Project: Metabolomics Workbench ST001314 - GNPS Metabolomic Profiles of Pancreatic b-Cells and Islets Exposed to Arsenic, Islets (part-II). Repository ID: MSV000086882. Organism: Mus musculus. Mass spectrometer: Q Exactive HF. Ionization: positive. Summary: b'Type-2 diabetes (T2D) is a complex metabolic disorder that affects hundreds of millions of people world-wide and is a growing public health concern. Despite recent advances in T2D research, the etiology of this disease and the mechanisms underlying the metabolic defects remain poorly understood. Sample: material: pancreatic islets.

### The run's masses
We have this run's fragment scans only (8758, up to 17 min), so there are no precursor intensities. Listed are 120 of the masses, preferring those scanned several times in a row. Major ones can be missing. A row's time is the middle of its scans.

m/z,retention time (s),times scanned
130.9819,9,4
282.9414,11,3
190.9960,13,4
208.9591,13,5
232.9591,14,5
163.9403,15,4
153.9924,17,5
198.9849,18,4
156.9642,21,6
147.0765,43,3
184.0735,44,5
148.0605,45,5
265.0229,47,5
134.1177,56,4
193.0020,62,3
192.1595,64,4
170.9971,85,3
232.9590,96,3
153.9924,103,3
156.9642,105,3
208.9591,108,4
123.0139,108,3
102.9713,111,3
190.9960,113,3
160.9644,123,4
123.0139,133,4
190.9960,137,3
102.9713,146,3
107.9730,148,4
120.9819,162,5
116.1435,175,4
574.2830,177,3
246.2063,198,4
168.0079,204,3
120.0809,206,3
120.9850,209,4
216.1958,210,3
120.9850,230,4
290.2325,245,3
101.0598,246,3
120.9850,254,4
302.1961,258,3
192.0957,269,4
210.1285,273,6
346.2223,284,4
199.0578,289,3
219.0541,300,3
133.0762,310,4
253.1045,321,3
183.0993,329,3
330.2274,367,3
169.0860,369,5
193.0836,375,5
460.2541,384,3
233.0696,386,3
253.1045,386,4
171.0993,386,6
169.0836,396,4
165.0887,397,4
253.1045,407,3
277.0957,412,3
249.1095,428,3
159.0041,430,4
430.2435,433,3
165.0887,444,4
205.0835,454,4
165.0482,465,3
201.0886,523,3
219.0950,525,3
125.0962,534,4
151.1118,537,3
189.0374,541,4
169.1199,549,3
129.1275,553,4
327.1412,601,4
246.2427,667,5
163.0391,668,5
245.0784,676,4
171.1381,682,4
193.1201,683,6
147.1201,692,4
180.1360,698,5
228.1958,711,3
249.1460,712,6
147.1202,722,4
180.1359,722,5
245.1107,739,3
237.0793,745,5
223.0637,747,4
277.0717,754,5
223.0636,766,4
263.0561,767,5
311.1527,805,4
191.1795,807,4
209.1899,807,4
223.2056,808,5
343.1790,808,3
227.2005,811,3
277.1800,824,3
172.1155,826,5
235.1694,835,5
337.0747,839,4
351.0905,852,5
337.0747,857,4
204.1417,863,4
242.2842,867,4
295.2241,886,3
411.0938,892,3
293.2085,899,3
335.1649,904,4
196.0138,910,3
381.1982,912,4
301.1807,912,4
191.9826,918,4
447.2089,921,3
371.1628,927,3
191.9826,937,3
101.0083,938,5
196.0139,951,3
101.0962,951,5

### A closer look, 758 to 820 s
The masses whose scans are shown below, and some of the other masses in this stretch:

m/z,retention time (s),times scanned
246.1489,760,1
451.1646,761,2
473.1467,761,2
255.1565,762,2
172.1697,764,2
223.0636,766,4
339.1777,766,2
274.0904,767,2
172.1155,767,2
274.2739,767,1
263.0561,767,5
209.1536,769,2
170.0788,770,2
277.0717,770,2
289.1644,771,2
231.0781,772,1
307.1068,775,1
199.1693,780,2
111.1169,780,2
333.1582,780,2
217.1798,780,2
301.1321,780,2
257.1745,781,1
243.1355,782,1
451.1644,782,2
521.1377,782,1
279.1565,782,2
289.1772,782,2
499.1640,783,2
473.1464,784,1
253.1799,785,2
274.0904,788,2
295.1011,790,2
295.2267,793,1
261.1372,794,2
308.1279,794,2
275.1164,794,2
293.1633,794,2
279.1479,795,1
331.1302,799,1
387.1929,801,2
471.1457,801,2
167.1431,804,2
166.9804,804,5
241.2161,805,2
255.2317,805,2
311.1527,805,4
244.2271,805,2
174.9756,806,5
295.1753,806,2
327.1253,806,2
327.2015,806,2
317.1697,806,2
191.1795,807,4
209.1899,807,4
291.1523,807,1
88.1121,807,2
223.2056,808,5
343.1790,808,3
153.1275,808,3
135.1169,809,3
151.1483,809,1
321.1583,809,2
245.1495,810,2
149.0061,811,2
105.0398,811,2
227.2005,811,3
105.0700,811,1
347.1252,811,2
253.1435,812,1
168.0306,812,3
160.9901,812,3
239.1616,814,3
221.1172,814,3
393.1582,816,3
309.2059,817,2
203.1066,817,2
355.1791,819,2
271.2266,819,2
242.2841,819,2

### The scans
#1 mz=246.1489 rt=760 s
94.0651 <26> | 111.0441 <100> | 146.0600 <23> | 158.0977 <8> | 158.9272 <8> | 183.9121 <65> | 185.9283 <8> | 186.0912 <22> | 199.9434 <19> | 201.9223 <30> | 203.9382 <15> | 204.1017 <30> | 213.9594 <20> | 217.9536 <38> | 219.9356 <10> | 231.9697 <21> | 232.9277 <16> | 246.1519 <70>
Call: Losses from the precursor: C3H6 to 204.1017.

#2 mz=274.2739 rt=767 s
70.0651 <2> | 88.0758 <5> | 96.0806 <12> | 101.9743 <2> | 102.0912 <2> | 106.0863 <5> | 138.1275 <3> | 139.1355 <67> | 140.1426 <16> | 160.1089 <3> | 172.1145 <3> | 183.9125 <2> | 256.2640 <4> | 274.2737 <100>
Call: Ion formula C16H36NO2+; adduct and structure open.
Annotated peaks: m/z 256.2640 C16H34NO+ loss of H2O; m/z 274.2737 precursor

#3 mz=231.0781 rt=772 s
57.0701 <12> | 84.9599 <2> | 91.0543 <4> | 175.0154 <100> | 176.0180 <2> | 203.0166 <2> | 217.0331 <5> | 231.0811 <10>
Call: Ion formula probably C10H16O4P+. The call may need more than this one scan.
Annotated peaks: m/z 57.0701 C4H9+; m/z 175.0154 C6H8O4P+ loss of C4H8

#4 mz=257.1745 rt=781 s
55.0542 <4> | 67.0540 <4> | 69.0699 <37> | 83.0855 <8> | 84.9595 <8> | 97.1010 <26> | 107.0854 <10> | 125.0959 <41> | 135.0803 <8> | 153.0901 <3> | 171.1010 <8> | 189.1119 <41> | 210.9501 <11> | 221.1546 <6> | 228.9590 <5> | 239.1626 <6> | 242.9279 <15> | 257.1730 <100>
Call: Losses from the precursor: C5H8 to 189.1119. Tentative formulas, best first: C14H25O4+ 0.86. The first would be C14H24O4 as [M+H]+. Under C14H25O4+: assigned ions: 189.1119 C9H17O4+, 171.1010 C9H15O3+, 153.0901 C9H13O2+, 135.0803 C9H11O+, 125.0959 C8H13O+, 107.0854 C8H11+, 97.1010 C7H13+, 83.0855 C6H11+, 69.0699 C5H9+, 67.0540 C5H7+, 55.0542 C4H7+.

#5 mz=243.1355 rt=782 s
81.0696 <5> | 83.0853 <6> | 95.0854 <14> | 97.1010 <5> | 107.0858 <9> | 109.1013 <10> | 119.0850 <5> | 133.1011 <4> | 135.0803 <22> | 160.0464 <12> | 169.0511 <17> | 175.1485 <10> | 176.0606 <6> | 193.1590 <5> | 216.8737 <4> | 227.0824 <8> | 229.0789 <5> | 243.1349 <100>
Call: Ion formula probably C14H20NaO2+.
Ranked candidates for C14H20O2 [M+Na]+: 2-Phenylethyl hexanoate, CCCCCC(=O)OCCc1ccccc1: 10%; none of these: 90%
Annotated peaks: m/z 81.0696 C6H9+; m/z 83.0853 C6H11+; m/z 95.0854 C7H11+; m/z 97.1010 C7H13+; m/z 107.0858 C8H11+; m/z 109.1013 C8H13+; m/z 119.0850 C9H11+; m/z 133.1011 C10H13+; m/z 135.0803 C9H11O+; m/z 175.1485 C13H19+ loss of CHNaO2; m/z 243.1349 precursor

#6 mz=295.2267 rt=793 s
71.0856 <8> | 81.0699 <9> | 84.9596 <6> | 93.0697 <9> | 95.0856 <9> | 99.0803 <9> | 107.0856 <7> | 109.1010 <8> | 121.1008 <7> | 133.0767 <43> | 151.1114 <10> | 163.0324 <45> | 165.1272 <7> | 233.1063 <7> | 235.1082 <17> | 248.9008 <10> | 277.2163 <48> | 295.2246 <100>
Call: Likely formula C18H30O3 ([M+H]+, ion C18H31O3+).
Annotated peaks: m/z 71.0856 C5H11+; m/z 81.0699 C6H9+; m/z 93.0697 C7H9+; m/z 95.0856 C7H11+; m/z 99.0803 C6H11O+; m/z 107.0856 C8H11+; m/z 109.1010 C8H13+; m/z 121.1008 C9H13+; m/z 151.1114 C10H15O+; m/z 165.1272 C11H17O+; m/z 277.2163 C18H29O2+ loss of H2O; m/z 295.2246 precursor

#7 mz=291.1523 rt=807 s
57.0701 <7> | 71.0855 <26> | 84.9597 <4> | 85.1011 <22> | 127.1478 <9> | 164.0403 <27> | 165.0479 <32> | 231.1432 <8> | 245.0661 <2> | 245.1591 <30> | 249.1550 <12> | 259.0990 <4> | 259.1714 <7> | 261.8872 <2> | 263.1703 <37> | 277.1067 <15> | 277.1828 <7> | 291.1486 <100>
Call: Unassigned.

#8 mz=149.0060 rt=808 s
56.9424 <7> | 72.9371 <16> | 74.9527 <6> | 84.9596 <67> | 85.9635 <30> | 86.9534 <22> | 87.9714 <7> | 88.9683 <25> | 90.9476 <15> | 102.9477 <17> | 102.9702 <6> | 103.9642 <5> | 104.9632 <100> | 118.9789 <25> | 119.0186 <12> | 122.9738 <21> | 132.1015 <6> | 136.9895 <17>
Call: Likely inorganic or metal-containing ion.

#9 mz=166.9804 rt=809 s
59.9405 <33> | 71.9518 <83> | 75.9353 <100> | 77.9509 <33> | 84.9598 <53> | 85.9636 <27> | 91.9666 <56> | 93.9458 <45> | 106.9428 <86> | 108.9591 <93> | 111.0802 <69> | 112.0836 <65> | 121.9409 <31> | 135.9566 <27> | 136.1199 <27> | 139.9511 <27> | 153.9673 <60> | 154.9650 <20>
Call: Likely inorganic or metal-containing ion.

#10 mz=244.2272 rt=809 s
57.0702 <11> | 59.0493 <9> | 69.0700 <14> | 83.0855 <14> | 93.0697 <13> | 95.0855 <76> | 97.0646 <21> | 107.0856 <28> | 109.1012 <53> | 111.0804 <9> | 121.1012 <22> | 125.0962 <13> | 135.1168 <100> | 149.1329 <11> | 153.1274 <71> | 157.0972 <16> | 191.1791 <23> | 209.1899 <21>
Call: Likely formula C14H26O2 ([M+NH4]+, ion C14H30NO2+).
Annotated peaks: m/z 57.0702 C4H9+; m/z 59.0493 C3H7O+; m/z 69.0700 C5H9+; m/z 83.0855 C6H11+; m/z 93.0697 C7H9+; m/z 95.0855 C7H11+; m/z 97.0646 C6H9O+; m/z 107.0856 C8H11+; m/z 109.1012 C8H13+; m/z 111.0804 C7H11O+; m/z 121.1012 C9H13+; m/z 125.0962 C8H13O+; m/z 149.1329 C11H17+; m/z 191.1791 C14H23+ loss of 2 H2O + NH3; m/z 209.1899 C14H25O+ loss of H2O + NH3

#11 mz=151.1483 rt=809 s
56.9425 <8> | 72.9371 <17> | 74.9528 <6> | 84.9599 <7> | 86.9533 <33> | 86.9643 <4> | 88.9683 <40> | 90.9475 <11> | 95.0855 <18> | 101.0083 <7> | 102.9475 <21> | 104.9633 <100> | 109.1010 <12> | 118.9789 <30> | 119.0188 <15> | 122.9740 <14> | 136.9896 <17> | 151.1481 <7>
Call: Ion formula probably C11H19+. The call may need more than this one scan. Much of the strong signal is not assigned to this ion.

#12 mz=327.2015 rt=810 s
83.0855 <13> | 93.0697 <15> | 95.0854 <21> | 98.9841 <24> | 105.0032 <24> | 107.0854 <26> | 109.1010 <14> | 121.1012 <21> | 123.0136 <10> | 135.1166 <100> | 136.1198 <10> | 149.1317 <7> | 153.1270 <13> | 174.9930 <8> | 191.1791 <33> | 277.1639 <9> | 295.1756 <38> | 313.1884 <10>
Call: Losses from the precursor: CH4O to 295.1756. Tentative formulas, best first: C14H31O8+ 0.82. The first would be C14H30O8 as [M+H]+. Under C14H31O8+: assigned ions: 295.1756 C13H27O7+, 277.1639 C13H25O6+, 153.1270 C10H17O+, 149.1317 C11H17+, 135.1166 C10H15+, 121.1012 C9H13+, 109.1010 C8H13+, 107.0854 C8H11+, 95.0854 C7H11+, 93.0697 C7H9+, 83.0855 C6H11+.

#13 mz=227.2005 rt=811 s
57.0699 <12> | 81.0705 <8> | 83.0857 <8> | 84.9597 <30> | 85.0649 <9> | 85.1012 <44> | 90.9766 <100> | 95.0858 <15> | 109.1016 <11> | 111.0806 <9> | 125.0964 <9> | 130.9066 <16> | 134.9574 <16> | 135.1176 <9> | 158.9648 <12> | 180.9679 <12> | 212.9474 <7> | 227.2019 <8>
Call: Likely formula C14H26O2 ([M+H]+, ion C14H27O2+). Much of the strong signal is not assigned to this ion.

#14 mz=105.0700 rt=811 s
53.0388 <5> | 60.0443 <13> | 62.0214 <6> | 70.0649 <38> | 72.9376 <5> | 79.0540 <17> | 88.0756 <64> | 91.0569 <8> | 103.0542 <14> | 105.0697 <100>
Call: No annotation.

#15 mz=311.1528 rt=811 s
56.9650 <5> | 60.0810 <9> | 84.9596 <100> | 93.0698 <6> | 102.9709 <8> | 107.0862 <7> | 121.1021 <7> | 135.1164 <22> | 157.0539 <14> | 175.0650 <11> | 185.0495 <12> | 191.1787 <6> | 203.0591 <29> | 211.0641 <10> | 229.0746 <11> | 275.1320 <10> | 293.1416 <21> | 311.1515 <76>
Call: Losses from the precursor: H2O to 293.1416.

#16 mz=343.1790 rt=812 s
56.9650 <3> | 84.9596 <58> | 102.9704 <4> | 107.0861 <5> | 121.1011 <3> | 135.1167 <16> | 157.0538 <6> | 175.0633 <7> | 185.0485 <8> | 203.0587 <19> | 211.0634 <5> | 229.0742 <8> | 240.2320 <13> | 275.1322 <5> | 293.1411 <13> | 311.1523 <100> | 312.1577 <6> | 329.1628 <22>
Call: Losses from the precursor: CH4O to 311.1523.

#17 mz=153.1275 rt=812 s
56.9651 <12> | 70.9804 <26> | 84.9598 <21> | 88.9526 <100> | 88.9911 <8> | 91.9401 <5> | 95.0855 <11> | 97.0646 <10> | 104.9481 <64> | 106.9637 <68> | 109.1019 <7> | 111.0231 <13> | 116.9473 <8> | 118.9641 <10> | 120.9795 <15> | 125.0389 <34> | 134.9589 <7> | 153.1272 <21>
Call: Ion formula probably C10H17O+. Another ion of the same compound would help confirm this. Much of the strong signal is not assigned to this ion.

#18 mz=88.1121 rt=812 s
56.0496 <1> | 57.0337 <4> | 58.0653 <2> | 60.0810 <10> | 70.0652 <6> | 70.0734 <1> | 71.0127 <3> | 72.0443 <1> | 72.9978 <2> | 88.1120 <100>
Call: Likely formula C5H13N ([M+H]+, ion C5H14N+).

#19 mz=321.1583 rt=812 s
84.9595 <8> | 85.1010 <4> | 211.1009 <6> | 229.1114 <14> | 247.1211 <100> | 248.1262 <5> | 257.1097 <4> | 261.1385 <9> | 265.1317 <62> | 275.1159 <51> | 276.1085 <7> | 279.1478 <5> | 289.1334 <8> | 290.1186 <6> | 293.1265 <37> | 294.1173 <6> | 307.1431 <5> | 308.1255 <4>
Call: Losses from the precursor: C2H4 to 293.1265, C2H6O to 275.1159.

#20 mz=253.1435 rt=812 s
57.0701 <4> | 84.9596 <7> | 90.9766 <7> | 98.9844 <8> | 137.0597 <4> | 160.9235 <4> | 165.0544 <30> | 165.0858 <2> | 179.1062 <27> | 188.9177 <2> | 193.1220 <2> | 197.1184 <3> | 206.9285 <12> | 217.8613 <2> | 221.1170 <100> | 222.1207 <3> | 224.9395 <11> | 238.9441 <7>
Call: Likely formula C14H20O4 ([M+H]+, ion C14H21O4+).
Annotated peaks: m/z 57.0701 C4H9+; m/z 137.0597 C8H9O2+; m/z 165.0544 C9H9O3+ loss of C5H12O; m/z 179.1062 C11H15O2+ loss of C3H6O2; m/z 221.1170 C13H17O3+ loss of CH4O

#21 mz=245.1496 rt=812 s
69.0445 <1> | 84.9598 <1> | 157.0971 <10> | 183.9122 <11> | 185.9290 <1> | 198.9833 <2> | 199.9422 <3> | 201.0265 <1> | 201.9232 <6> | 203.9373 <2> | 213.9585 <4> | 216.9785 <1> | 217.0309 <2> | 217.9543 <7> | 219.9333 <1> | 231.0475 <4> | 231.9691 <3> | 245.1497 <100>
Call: Unassigned.

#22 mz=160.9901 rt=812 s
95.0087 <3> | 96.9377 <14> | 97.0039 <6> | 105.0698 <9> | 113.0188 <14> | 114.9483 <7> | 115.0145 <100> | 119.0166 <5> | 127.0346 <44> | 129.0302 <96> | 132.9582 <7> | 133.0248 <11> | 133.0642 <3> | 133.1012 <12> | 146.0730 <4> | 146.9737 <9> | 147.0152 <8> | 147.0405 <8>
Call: Probably not a sample metabolite as such: magnesium adduct ion, MgC7H5OS+.

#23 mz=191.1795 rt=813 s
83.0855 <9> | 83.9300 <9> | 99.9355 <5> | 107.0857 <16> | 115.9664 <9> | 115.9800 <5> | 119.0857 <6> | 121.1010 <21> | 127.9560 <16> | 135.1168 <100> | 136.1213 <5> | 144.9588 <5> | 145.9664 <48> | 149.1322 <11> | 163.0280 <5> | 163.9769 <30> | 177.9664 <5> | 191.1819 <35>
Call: Appears at about the same time as scan 10, and together they fit one molecule, C14H26O2, as [M+NH4]+ there and [M+H-2H2O]+ here. That would make the ion C14H23+.
Annotated peaks: m/z 83.0855 C6H11+; m/z 107.0857 C8H11+ loss of C6H12; m/z 119.0857 C9H11+ loss of C5H12; m/z 121.1010 C9H13+ loss of C5H10; m/z 135.1168 C10H15+ loss of C4H8; m/z 149.1322 C11H17+ loss of C3H6

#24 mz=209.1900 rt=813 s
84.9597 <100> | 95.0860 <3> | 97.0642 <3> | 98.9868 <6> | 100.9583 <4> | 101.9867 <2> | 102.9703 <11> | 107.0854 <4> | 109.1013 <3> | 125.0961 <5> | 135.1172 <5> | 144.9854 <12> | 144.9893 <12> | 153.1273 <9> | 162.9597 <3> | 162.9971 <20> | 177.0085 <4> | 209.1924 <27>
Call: Comes out with scan 10, and the two masses fit one molecule, C14H26O2, as [M+NH4]+ there and [M+H-H2O]+ here. So this ion is probably C14H25O+.

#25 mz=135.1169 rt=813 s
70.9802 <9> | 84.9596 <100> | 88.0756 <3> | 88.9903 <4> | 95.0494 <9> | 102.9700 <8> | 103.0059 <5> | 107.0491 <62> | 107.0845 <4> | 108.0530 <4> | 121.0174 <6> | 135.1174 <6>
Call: Ion formula C10H15+; adduct and structure open. This scan alone may not settle the call. Much of the strong signal is not assigned to this ion.

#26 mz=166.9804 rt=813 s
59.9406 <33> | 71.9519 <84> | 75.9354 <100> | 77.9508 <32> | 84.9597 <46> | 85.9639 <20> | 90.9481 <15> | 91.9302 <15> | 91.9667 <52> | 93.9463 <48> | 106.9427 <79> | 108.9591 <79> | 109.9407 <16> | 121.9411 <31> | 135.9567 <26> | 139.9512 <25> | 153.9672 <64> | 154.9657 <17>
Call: Likely inorganic or metal-containing ion.

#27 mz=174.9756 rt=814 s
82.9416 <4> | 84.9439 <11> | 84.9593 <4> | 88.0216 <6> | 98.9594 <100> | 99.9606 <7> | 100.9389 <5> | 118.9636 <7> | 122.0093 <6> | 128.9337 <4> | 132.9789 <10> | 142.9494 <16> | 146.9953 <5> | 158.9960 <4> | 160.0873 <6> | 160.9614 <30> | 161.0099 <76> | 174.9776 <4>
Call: Likely inorganic or metal-containing ion.

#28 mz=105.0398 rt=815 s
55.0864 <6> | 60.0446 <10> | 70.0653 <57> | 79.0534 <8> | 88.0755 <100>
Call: Not annotated.

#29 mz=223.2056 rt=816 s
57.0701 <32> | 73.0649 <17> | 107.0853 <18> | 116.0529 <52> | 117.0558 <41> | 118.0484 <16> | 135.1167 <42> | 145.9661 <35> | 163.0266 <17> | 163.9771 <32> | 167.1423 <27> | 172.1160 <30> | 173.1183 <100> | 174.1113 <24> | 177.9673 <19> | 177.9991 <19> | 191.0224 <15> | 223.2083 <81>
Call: Ion formula C15H27O+; adduct and structure open. This scan alone may not settle the call.

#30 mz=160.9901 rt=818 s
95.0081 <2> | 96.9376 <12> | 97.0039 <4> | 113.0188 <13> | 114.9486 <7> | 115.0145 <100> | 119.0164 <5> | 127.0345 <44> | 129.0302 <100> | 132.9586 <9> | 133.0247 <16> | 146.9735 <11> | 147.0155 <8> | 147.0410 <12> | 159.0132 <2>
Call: Probably not a sample metabolite as such: magnesium adduct ion, MgC7H5OS+.

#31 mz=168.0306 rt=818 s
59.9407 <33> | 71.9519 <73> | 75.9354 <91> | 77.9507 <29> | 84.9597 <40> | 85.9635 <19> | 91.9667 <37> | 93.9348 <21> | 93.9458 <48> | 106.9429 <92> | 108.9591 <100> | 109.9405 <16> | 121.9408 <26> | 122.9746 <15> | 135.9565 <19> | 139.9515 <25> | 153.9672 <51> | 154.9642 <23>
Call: Likely inorganic or metal-containing ion.

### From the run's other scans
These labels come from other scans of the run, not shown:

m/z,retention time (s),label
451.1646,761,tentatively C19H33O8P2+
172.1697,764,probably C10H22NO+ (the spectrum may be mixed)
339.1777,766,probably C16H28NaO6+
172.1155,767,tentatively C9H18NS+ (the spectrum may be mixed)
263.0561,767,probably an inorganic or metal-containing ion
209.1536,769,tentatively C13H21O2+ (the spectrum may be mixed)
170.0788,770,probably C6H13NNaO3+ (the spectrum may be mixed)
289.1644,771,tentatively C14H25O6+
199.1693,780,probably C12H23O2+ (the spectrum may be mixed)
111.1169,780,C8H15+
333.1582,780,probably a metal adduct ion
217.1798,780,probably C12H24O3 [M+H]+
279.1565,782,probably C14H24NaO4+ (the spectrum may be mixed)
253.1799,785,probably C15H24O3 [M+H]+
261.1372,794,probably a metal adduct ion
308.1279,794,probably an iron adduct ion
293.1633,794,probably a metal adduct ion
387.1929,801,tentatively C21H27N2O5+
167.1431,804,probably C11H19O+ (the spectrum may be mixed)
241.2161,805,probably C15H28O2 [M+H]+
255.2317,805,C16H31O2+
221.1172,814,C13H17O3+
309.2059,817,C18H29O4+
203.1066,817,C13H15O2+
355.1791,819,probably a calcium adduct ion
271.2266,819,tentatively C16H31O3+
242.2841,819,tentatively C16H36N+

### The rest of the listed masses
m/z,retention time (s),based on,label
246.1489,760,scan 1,no label
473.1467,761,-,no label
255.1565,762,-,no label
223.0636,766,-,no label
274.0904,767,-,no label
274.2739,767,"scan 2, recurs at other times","C16H36NO2+ (perhaps background, or a peak's tail)"
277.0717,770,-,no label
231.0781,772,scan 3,tentatively C10H16O4P+
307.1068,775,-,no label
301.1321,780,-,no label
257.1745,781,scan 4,no label
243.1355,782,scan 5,tentatively C14H20NaO2+
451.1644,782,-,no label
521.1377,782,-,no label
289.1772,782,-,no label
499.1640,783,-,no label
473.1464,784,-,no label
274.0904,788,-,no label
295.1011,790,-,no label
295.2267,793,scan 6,probably C18H30O3 [M+H]+
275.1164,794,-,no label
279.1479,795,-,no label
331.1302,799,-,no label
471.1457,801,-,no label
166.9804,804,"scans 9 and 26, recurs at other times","probably an inorganic or metal-containing ion (perhaps background, or a peak's tail)"
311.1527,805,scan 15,no label
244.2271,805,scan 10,probably C14H26O2 [M+NH4]+
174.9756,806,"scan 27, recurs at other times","probably an inorganic or metal-containing ion (perhaps background, or a peak's tail)"
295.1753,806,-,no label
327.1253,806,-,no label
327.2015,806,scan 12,no label
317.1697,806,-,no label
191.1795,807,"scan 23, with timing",probably [M+H-2H2O]+ of the molecule that gives 227.2005 (C14H26O2)
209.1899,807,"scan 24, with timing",probably [M+H-H2O]+ of the molecule that gives 227.2005 (C14H26O2)
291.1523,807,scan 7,no label
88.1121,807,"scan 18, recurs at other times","probably C5H13N [M+H]+ (perhaps background, or a peak's tail)"
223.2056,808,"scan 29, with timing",probably [M+H-H2O]+ of the molecule that gives 241.2161 (C15H28O2)
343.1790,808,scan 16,no label
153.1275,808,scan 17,tentatively C10H17O+ (the spectrum may be mixed)
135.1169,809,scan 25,probably C10H15+ (the spectrum may be mixed)
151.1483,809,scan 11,tentatively C11H19+ (the spectrum may be mixed)
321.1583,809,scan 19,no label
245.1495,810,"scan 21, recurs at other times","no label (perhaps background, or a peak's tail)"
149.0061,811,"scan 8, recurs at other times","probably an inorganic or metal-containing ion (perhaps background, or a peak's tail)"
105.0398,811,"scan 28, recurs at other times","no label (perhaps background, or a peak's tail)"
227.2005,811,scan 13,probably C14H26O2 [M+H]+ (the spectrum may be mixed)
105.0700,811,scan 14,no label
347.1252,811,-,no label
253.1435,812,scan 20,probably C14H20O4 [M+H]+
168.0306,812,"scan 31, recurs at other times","probably an inorganic or metal-containing ion (perhaps background, or a peak's tail)"
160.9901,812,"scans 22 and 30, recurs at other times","probably a magnesium adduct ion (perhaps background, or a peak's tail)"
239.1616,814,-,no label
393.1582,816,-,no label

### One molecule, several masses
- At 805 s, 2 masses probably come from one molecule, C15H28O2: 241.2161 [M+H]+ and 223.2056 [M+H-H2O]+.
- At 811 s, 3 masses probably come from one molecule, C14H26O2: 227.2005 [M+H]+, 209.1899 [M+H-H2O]+ and 191.1795 [M+H-2H2O]+.